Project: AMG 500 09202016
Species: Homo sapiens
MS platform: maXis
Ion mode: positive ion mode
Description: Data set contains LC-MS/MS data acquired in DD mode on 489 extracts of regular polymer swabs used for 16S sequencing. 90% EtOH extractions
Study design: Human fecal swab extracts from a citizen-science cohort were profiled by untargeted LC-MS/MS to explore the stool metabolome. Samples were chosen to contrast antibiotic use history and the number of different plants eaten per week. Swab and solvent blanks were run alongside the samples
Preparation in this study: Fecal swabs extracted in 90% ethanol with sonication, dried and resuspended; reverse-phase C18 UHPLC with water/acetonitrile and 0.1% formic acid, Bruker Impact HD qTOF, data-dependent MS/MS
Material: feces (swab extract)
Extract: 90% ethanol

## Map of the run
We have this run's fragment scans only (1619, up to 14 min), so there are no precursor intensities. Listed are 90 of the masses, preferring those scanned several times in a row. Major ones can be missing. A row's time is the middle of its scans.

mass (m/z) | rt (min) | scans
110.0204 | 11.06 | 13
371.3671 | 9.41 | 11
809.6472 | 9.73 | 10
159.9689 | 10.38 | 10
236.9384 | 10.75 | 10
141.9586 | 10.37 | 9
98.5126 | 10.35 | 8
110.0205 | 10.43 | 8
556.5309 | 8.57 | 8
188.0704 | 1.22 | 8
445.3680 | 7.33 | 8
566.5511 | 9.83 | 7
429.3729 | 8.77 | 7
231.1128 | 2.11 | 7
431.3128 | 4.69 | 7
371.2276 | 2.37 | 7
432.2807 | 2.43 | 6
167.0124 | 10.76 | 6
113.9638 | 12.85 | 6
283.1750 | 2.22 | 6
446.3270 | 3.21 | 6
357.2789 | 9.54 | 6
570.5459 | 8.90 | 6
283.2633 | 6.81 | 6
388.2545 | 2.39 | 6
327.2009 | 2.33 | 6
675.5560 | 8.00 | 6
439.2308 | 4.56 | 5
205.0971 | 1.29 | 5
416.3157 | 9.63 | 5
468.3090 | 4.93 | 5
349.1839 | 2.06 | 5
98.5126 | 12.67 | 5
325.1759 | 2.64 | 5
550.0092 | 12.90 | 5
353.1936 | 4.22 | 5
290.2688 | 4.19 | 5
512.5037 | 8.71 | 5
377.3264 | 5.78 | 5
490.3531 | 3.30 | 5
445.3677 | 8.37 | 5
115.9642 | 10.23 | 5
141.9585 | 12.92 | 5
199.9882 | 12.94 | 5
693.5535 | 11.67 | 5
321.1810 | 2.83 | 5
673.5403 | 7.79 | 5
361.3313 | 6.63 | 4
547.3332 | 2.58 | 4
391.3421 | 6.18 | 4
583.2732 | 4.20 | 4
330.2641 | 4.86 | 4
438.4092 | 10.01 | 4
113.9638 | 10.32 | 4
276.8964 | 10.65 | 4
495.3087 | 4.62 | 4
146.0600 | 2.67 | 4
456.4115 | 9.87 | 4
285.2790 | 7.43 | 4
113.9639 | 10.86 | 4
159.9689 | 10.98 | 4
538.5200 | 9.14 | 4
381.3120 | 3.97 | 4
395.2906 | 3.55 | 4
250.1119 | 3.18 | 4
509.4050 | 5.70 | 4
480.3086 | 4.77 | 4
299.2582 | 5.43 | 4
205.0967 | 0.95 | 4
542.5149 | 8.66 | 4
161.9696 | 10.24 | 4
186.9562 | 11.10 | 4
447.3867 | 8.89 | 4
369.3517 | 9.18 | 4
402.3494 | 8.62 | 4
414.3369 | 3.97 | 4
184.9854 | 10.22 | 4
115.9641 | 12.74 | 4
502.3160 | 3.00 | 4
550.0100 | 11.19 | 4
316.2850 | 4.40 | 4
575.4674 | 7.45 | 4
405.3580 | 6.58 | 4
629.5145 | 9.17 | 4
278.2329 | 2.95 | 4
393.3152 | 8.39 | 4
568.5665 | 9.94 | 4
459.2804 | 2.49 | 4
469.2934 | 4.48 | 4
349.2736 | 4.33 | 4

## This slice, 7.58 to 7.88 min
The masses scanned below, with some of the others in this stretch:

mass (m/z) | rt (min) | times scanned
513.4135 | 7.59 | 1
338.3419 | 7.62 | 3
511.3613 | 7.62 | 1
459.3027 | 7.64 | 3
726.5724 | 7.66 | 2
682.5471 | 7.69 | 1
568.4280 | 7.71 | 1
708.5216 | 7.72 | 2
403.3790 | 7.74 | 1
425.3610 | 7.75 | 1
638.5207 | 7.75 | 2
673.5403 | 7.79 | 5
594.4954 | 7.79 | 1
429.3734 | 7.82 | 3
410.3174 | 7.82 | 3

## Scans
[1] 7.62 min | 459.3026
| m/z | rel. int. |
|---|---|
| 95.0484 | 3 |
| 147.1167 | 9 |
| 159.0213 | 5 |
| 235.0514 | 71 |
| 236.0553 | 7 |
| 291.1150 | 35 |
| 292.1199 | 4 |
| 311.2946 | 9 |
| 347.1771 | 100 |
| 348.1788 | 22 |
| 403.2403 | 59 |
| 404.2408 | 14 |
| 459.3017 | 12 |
Ion C28H44O3P+, likely [M+H]+ of C28H43O3P; structure open. (p = 0.89). Class: Benzene and substituted derivatives.
Peak formulas, by exact mass: 147.1167 = C11H15+; 159.0213 = C6H8O3P+; 235.0514 = C12H12O3P+; 291.1150 = C16H20O3P+; 347.1771 = C20H28O3P+; 403.2403 = C24H36O3P+ loss of C4H8; 459.3017 = C28H44O3P+ (precursor)
Structure candidates for C28H43O3P [M+H]+, most likely first: bis(2,4-ditert-butylphenyl) hydrogen phosphite, CC(C)(C)c1ccc(OP(O)Oc2ccc(C(C)(C)C)cc2C(C)(C)C)c(C(C)(C)C)c1: 49%; bis(3,5-ditert-butylphenyl) hydrogen phosphite, CC(C)(C)c1cc(OP(O)Oc2cc(C(C)(C)C)cc(C(C)(C)C)c2)cc(C(C)(C)C)c1: 3%; bis(3,4-ditert-butylphenyl) hydrogen phosphite, CC(C)(C)c1ccc(OP(O)Oc2ccc(C(C)(C)C)c(C(C)(C)C)c2)cc1C(C)(C)C: 3%; something else: 45%

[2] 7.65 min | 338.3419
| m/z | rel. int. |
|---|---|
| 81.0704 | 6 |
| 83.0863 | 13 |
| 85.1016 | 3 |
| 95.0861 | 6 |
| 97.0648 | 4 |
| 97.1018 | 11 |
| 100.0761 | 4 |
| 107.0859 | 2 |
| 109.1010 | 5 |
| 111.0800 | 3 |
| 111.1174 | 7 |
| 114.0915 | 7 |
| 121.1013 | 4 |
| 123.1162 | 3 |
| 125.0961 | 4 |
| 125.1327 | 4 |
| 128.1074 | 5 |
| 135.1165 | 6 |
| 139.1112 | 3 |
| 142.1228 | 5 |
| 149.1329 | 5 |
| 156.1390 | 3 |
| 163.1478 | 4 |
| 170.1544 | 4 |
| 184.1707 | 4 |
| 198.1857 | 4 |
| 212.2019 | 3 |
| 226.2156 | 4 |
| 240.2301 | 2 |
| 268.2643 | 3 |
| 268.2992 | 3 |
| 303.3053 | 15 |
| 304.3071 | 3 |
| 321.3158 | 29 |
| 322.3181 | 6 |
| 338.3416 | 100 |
A weak lead: FA 22:1 amide, C22H43NO, [M+H]+. (p = 0.51).
Peak formulas, by exact mass: 81.0704 = C6H9+; 83.0863 = C6H11+; 85.1016 = C6H13+; 95.0861 = C7H11+; 97.0648 = C6H9O+; 97.1018 = C7H13+; 100.0761 = C5H10NO+; 107.0859 = C8H11+; 109.1010 = C8H13+; 111.0800 = C7H11O+; 111.1174 = C8H15+; 114.0915 = C6H12NO+; 121.1013 = C9H13+; 123.1162 = C9H15+; 125.0961 = C8H13O+; 125.1327 = C9H17+; 128.1074 = C7H14NO+; 135.1165 = C10H15+; 139.1112 = C9H15O+; 142.1228 = C8H16NO+; 149.1329 = C11H17+; 156.1390 = C9H18NO+; 163.1478 = C12H19+; 170.1544 = C10H20NO+; 198.1857 = C12H24NO+; 226.2156 = C14H28NO+; 268.2643 = C17H34NO+ loss of C5H10; 268.2992 = C18H38N+ loss of C4H6O; 303.3053 = C22H39+ loss of H2O + NH3; 321.3158 = C22H41O+ loss of NH3; 338.3416 = C22H44NO+ (precursor)

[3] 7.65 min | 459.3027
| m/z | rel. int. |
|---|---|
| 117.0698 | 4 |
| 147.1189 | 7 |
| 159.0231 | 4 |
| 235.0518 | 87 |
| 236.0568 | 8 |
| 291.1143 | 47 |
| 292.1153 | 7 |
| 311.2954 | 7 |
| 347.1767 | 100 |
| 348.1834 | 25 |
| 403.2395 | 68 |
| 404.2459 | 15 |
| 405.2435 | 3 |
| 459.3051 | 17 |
Ion C28H44O3P+, likely [M+H]+ of C28H43O3P; structure open. (p = 0.89). Class: Benzene and substituted derivatives.
Peak formulas, by exact mass: 117.0698 = C9H9+; 235.0518 = C12H12O3P+; 291.1143 = C16H20O3P+; 347.1767 = C20H28O3P+; 403.2395 = C24H36O3P+ loss of C4H8; 404.2459 = C24H37O3P+•; 459.3051 = C28H44O3P+ (precursor)
Structure candidates for C28H43O3P [M+H]+, most likely first: bis(2,4-ditert-butylphenyl) hydrogen phosphite, CC(C)(C)c1ccc(OP(O)Oc2ccc(C(C)(C)C)cc2C(C)(C)C)c(C(C)(C)C)c1: 49%; bis(3,5-ditert-butylphenyl) hydrogen phosphite, CC(C)(C)c1cc(OP(O)Oc2cc(C(C)(C)C)cc(C(C)(C)C)c2)cc(C(C)(C)C)c1: 3%; bis(3,4-ditert-butylphenyl) hydrogen phosphite, CC(C)(C)c1ccc(OP(O)Oc2ccc(C(C)(C)C)c(C(C)(C)C)c2)cc1C(C)(C)C: 3%; something else: 45%

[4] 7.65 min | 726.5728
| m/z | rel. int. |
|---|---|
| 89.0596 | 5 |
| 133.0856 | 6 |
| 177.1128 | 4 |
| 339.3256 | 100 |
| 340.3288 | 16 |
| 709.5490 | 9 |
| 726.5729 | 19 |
Ion C38H80NO11+, likely [M+NH4]+ of C38H76O11; structure open. (p = 0.77).
Peak formulas, by exact mass: 339.3256 = C22H43O2+; 726.5729 = C38H80NO11+ (precursor)
Structure candidates for C38H76O11 [M+NH4]+, most likely first: CCCCCCCCC=CCCCCCCCCOCCOCCOCCOCCOCCOCCOCCOCCOCCOCCO: 23%; CCCCCCCCCCCCCCCCCCCC(=O)OCCOCCOCCOCCOCCOCCOCCOCCOCCO (in silico): 11%; something else: 66%

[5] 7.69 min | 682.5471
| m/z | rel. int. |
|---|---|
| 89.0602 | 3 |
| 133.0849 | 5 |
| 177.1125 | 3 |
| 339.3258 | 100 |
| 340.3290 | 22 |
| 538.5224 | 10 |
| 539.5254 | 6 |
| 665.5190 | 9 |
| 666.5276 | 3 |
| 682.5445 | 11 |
Ion C36H76NO10+, likely [M+NH4]+ of C36H72O10; structure open. (p = 0.87).
Peak formulas, by exact mass: 339.3258 = C22H43O2+; 665.5190 = C36H73O10+ loss of NH3; 682.5445 = C36H76NO10+ (precursor)
Structure candidates for C36H72O10 [M+NH4]+, most likely first: CCCCCCCCCCCCCCCCCCCC(=O)OCCOCCOCCOCCOCCOCCOCCOCCO (in silico): 18%; CCCCCCCCC=CCCCCCCCCOCCOCCOCCOCCOCCOCCOCCOCCOCCO: 5%; something else: 77%

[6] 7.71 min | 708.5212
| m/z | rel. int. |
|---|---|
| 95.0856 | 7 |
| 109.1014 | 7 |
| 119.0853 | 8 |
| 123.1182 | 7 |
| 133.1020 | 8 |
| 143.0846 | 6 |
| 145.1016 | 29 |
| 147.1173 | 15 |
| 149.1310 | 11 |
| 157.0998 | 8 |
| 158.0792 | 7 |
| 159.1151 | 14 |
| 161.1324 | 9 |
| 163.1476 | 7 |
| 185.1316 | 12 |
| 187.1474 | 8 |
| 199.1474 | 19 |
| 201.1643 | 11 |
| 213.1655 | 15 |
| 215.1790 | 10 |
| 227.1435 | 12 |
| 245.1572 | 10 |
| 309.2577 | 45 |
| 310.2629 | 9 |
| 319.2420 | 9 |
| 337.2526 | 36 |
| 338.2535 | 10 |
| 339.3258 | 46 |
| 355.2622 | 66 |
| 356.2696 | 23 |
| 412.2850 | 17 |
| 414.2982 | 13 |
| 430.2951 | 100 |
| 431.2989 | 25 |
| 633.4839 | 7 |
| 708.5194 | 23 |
Low-mass fragments fit 163.1476 C12H19+, 161.1324 C12H17+, 147.1173 C11H15+, 145.1016 C11H13+, 119.0853 C9H11+, 109.1014 C8H13+, 95.0856 C7H11+. No confident formula. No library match.

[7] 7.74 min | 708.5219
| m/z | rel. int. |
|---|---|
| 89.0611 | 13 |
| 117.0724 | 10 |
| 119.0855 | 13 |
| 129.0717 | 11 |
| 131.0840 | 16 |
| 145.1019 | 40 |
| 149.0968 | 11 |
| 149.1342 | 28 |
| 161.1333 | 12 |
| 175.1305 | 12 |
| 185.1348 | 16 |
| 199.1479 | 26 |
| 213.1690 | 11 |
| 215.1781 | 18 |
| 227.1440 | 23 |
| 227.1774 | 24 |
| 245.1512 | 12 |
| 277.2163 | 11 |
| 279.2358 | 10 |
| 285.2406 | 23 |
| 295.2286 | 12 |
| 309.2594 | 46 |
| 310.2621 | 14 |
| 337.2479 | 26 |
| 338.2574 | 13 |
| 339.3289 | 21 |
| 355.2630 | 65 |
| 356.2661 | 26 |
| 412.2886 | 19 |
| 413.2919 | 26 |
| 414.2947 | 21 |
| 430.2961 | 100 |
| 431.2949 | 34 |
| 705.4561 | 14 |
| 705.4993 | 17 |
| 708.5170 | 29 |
Low-mass fragments fit 119.0855 C9H11+. No confident formula. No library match.

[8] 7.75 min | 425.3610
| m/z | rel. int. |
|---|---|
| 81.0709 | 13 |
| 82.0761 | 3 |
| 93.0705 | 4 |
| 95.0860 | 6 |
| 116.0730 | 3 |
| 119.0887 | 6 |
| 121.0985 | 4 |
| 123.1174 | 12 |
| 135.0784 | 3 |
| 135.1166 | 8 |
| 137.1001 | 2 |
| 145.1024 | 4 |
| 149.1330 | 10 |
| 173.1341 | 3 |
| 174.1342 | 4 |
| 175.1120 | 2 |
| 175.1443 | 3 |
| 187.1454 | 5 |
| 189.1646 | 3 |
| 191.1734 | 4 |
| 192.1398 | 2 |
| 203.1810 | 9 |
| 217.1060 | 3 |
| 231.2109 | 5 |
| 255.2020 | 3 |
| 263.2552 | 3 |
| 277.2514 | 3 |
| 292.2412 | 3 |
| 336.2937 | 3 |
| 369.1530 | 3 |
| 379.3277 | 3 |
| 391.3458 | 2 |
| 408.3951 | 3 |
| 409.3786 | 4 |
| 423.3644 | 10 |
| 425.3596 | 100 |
Low-mass fragments fit 149.1330 C11H17+, 135.1166 C10H15+, 123.1174 C9H15+, 95.0860 C7H11+. No confident formula. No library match.

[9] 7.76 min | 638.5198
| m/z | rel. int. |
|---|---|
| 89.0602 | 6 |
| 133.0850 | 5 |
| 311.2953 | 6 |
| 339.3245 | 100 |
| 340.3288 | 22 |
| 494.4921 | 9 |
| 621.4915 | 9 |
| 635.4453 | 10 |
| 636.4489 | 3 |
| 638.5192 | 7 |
Ion C34H72NO9+, likely [M+NH4]+ of C34H68O9; structure open. (p = 0.93).
Peak formulas, by exact mass: 311.2953 = C20H39O2+; 339.3245 = C22H43O2+; 494.4921 = C32H64NO2+; 621.4915 = C34H69O9+ loss of NH3; 638.5192 = C34H72NO9+ (precursor)
Structure candidates for C34H68O9 [M+NH4]+, most likely first: CCCCCCCCCCCCCCCCCCCC(=O)OCCOCCOCCOCCOCCOCCOCCO (in silico): 18%; CCCCCCCCC=CCCCCCCCCOCCOCCOCCOCCOCCOCCOCCOCCO: 7%; something else: 75%

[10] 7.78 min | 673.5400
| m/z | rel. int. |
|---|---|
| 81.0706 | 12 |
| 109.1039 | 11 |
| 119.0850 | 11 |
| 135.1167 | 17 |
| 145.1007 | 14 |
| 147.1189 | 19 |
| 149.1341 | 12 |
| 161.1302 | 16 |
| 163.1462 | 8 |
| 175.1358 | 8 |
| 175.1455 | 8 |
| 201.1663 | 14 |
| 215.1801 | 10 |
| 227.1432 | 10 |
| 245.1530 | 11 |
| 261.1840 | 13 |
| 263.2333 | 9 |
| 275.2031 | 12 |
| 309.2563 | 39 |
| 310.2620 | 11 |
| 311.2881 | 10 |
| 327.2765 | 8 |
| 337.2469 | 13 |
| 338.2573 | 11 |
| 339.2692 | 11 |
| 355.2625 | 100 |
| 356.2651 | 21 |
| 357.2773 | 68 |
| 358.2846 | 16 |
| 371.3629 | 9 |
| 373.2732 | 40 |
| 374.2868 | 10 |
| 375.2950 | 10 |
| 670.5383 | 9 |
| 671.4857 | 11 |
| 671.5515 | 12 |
[M+H]+ of C42H72O6; probably CCCCCCCCC=CCCCCCCCC(=O)OC1CCC2(C)C(C1)CC(O)C1C2CC(O)C2(C)C(C(C)CCC(=O)O)CCC12 or a near isomer.

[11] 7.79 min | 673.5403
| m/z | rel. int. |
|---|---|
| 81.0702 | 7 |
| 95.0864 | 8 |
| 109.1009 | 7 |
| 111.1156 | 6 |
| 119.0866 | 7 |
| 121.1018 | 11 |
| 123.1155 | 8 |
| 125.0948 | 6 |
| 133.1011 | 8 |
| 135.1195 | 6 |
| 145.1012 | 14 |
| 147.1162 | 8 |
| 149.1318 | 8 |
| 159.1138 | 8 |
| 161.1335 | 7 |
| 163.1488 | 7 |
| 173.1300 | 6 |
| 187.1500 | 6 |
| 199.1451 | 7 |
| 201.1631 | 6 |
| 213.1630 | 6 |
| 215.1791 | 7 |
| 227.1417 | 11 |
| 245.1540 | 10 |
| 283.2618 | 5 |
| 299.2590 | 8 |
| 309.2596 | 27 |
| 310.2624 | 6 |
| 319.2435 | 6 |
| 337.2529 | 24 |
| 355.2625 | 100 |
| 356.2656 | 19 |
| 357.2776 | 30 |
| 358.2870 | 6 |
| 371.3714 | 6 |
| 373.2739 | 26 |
[M+H]+ of C42H72O6; a weak lead is CCCCCCCCC=CCCCCCCCC(=O)OC1CCC2(C)C(C1)CC(O)C1C2CC(O)C2(C)C(C(C)CCC(=O)O)CCC12 or something close to it. (p = 0.69).
Peak formulas, by exact mass: 81.0702 = C6H9+; 95.0864 = C7H11+; 109.1009 = C8H13+; 121.1018 = C9H13+; 133.1011 = C10H13+; 145.1012 = C11H13+; 147.1162 = C11H15+; 149.1318 = C11H17+; 163.1488 = C12H19+; 201.1631 = C15H21+; 213.1630 = C16H21+; 215.1791 = C16H23+; 245.1540 = C16H21O2+; 299.2590 = C18H35O3+; 337.2529 = C24H33O+; 355.2625 = C24H35O2+; 357.2776 = C24H37O2+; 373.2739 = C24H37O3+

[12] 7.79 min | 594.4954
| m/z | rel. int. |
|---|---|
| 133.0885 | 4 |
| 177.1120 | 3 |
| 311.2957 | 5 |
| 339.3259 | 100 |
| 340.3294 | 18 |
Ion C32H68NO8+, likely [M+NH4]+ of C32H64O8; structure open. Much of the strong signal is not assigned to this ion.

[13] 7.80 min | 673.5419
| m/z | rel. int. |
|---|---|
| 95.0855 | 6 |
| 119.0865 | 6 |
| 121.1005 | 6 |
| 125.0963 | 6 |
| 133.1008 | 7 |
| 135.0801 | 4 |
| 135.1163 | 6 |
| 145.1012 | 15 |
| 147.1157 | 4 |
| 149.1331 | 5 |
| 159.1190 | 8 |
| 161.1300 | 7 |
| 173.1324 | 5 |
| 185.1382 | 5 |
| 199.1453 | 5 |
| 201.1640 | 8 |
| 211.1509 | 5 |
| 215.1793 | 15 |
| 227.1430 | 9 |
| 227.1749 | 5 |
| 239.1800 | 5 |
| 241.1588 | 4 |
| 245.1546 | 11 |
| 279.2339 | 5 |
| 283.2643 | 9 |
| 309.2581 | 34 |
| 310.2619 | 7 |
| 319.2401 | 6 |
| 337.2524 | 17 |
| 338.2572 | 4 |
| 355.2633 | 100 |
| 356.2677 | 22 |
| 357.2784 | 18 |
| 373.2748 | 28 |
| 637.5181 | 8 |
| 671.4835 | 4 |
Ion C42H73O6+, likely [M+H]+ of C42H72O6; structure open. (p = 0.90).
Peak formulas, by exact mass: 95.0855 = C7H11+; 119.0865 = C9H11+; 121.1005 = C9H13+; 125.0963 = C8H13O+; 133.1008 = C10H13+; 135.0801 = C9H11O+; 135.1163 = C10H15+; 145.1012 = C11H13+; 149.1331 = C11H17+; 173.1324 = C13H17+; 201.1640 = C15H21+; 215.1793 = C16H23+; 227.1430 = C16H19O+; 239.1800 = C18H23+; 241.1588 = C17H21O+; 309.2581 = C23H33+; 337.2524 = C24H33O+; 355.2633 = C24H35O2+; 357.2784 = C24H37O2+; 373.2748 = C24H37O3+; 637.5181 = C42H69O4+ loss of 2 H2O

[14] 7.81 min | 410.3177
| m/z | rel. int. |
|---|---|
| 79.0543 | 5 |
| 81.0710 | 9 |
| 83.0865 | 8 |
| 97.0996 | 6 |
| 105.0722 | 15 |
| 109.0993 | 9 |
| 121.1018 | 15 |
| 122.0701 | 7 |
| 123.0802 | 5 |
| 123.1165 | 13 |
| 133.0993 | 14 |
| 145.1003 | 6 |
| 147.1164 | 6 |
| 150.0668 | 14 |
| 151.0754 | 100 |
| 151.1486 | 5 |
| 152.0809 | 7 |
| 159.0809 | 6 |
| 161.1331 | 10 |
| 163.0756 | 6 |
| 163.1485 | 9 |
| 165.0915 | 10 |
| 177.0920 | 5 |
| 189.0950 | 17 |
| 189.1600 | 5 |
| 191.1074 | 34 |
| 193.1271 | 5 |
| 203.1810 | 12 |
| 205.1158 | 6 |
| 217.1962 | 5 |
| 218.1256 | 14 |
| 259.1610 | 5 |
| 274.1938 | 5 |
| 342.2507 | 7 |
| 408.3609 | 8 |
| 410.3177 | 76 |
Low-mass fragments fit 165.0915 C10H13O2+, 163.1485 C12H19+, 151.1486 C11H19+, 151.0754 C9H11O2+, 147.1164 C11H15+, 123.1165 C9H15+, 79.0543 C6H7+. No confident formula. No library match.

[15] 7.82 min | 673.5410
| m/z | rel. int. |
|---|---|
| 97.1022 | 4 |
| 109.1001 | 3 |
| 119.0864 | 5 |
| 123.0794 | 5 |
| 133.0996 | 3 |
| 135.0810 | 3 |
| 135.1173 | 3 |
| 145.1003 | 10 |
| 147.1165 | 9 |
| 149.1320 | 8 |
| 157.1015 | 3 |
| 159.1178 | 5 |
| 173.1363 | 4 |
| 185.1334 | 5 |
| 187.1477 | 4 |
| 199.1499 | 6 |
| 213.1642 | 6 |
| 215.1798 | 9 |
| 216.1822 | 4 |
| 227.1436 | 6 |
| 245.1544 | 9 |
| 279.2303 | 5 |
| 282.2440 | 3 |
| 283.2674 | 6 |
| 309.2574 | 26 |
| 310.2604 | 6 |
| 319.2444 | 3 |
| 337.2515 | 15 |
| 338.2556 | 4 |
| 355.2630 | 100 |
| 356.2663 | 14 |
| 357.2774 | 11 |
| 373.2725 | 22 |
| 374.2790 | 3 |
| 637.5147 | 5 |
Ion C42H73O6+, likely [M+H]+ of C42H72O6; structure open. (p = 0.74).
Peak formulas, by exact mass: 119.0864 = C9H11+; 145.1003 = C11H13+; 147.1165 = C11H15+; 149.1320 = C11H17+; 185.1334 = C14H17+; 187.1477 = C14H19+; 213.1642 = C16H21+; 215.1798 = C16H23+; 227.1436 = C16H19O+; 245.1544 = C16H21O2+; 309.2574 = C23H33+; 337.2515 = C24H33O+; 355.2630 = C24H35O2+; 357.2774 = C24H37O2+; 373.2725 = C24H37O3+
Structure candidates for C42H72O6 [M+H]+, most likely first: CCCCCCC(O)CCCCCCCCCCC(=O)OC1CCC2(C)C(CCC3C2CC(=O)C2(C)C(C(C)CCC(=O)O)CCC32)C1 (in silico): 9%; CCCCCCCCC=CCCCCCCCC(=O)OC1CCC2(C)C(C1)CC(O)C1C2CC(O)C2(C)C(C(C)CCC(=O)O)CCC12: 3%; something else: 88%

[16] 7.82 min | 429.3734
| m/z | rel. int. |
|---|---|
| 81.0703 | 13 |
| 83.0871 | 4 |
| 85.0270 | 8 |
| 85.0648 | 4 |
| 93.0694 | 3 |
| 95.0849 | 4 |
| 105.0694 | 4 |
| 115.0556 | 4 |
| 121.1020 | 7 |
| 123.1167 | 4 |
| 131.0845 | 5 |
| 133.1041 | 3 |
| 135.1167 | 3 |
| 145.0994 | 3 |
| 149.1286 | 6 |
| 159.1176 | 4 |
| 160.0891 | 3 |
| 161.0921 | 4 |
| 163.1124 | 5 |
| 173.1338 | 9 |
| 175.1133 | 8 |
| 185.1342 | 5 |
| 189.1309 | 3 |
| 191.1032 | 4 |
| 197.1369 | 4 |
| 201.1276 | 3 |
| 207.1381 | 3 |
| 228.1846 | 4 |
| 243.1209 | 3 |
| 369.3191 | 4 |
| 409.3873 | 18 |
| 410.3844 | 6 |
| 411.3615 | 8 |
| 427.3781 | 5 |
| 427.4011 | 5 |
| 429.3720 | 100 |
Best ion formula, uncertain: C29H49O2+.

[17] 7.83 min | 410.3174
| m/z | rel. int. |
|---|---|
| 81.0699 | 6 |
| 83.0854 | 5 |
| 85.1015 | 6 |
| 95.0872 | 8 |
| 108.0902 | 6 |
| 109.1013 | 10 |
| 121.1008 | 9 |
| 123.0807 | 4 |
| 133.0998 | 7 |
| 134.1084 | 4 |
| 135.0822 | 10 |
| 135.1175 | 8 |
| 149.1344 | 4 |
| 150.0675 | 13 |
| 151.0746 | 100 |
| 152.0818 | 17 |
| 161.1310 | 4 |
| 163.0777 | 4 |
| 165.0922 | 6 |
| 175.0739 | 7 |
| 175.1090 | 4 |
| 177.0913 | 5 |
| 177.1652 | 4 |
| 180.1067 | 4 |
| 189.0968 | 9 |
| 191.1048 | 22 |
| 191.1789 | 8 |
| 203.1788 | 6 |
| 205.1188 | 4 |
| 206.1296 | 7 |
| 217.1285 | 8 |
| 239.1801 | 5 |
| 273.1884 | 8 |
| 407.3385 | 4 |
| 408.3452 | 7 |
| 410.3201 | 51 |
Low-mass fragments fit 152.0818 C7H10N3O+, 121.1008 C9H13+, 109.1013 C8H13+, 85.1015 C6H13+, 83.0854 C6H11+, 81.0699 C6H9+. No confident formula. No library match.

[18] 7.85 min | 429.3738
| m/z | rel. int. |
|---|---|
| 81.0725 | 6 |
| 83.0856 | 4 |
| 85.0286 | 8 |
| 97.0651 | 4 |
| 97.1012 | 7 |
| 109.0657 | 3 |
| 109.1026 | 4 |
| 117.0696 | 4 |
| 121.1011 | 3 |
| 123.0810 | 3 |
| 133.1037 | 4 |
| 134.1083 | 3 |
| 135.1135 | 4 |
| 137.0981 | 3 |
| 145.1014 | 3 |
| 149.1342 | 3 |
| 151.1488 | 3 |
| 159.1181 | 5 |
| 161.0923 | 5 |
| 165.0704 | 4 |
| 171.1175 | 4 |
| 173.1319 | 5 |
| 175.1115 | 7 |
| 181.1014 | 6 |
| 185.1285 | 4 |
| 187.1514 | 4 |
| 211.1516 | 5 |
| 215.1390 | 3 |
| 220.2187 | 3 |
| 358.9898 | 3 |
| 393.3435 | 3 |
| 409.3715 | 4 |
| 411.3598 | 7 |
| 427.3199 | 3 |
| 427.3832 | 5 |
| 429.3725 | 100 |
Best ion formula, uncertain: C29H49O2+.

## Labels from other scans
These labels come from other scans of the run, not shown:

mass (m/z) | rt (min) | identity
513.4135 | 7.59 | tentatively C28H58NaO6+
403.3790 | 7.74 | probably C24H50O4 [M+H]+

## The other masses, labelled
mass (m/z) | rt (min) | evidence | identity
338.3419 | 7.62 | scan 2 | tentatively FA 22:1 amide, C22H43NO [M+H]+, usually a lab contaminant
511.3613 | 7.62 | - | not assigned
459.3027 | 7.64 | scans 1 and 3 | probably C28H43O3P [M+H]+
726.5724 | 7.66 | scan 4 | probably C38H76O11 [M+NH4]+
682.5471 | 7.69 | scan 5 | probably C36H72O10 [M+NH4]+
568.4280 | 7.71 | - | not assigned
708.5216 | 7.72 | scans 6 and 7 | not assigned
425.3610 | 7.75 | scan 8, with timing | probably [M+Na]+ of the molecule that gives 403.3790 (C24H50O4)
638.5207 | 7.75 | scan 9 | probably C34H68O9 [M+NH4]+
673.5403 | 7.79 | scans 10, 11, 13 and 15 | likely CCCCCCCCC=CCCCCCCCC(=O)OC1CCC2(C)C(C1)CC(O)C1C2CC(O)C2(C)C(C(C)CCC(=O)O)CCC12 or an isomer, C42H72O6 [M+H]+
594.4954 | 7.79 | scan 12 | probably C32H64O8 [M+NH4]+ (the spectrum may be mixed)
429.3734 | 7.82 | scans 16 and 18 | tentatively C29H49O2+
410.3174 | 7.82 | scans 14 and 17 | not assigned

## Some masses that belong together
- At 7.74 min, 2 masses probably come from one molecule, C24H50O4: 403.3790 [M+H]+ and 425.3610 [M+Na]+.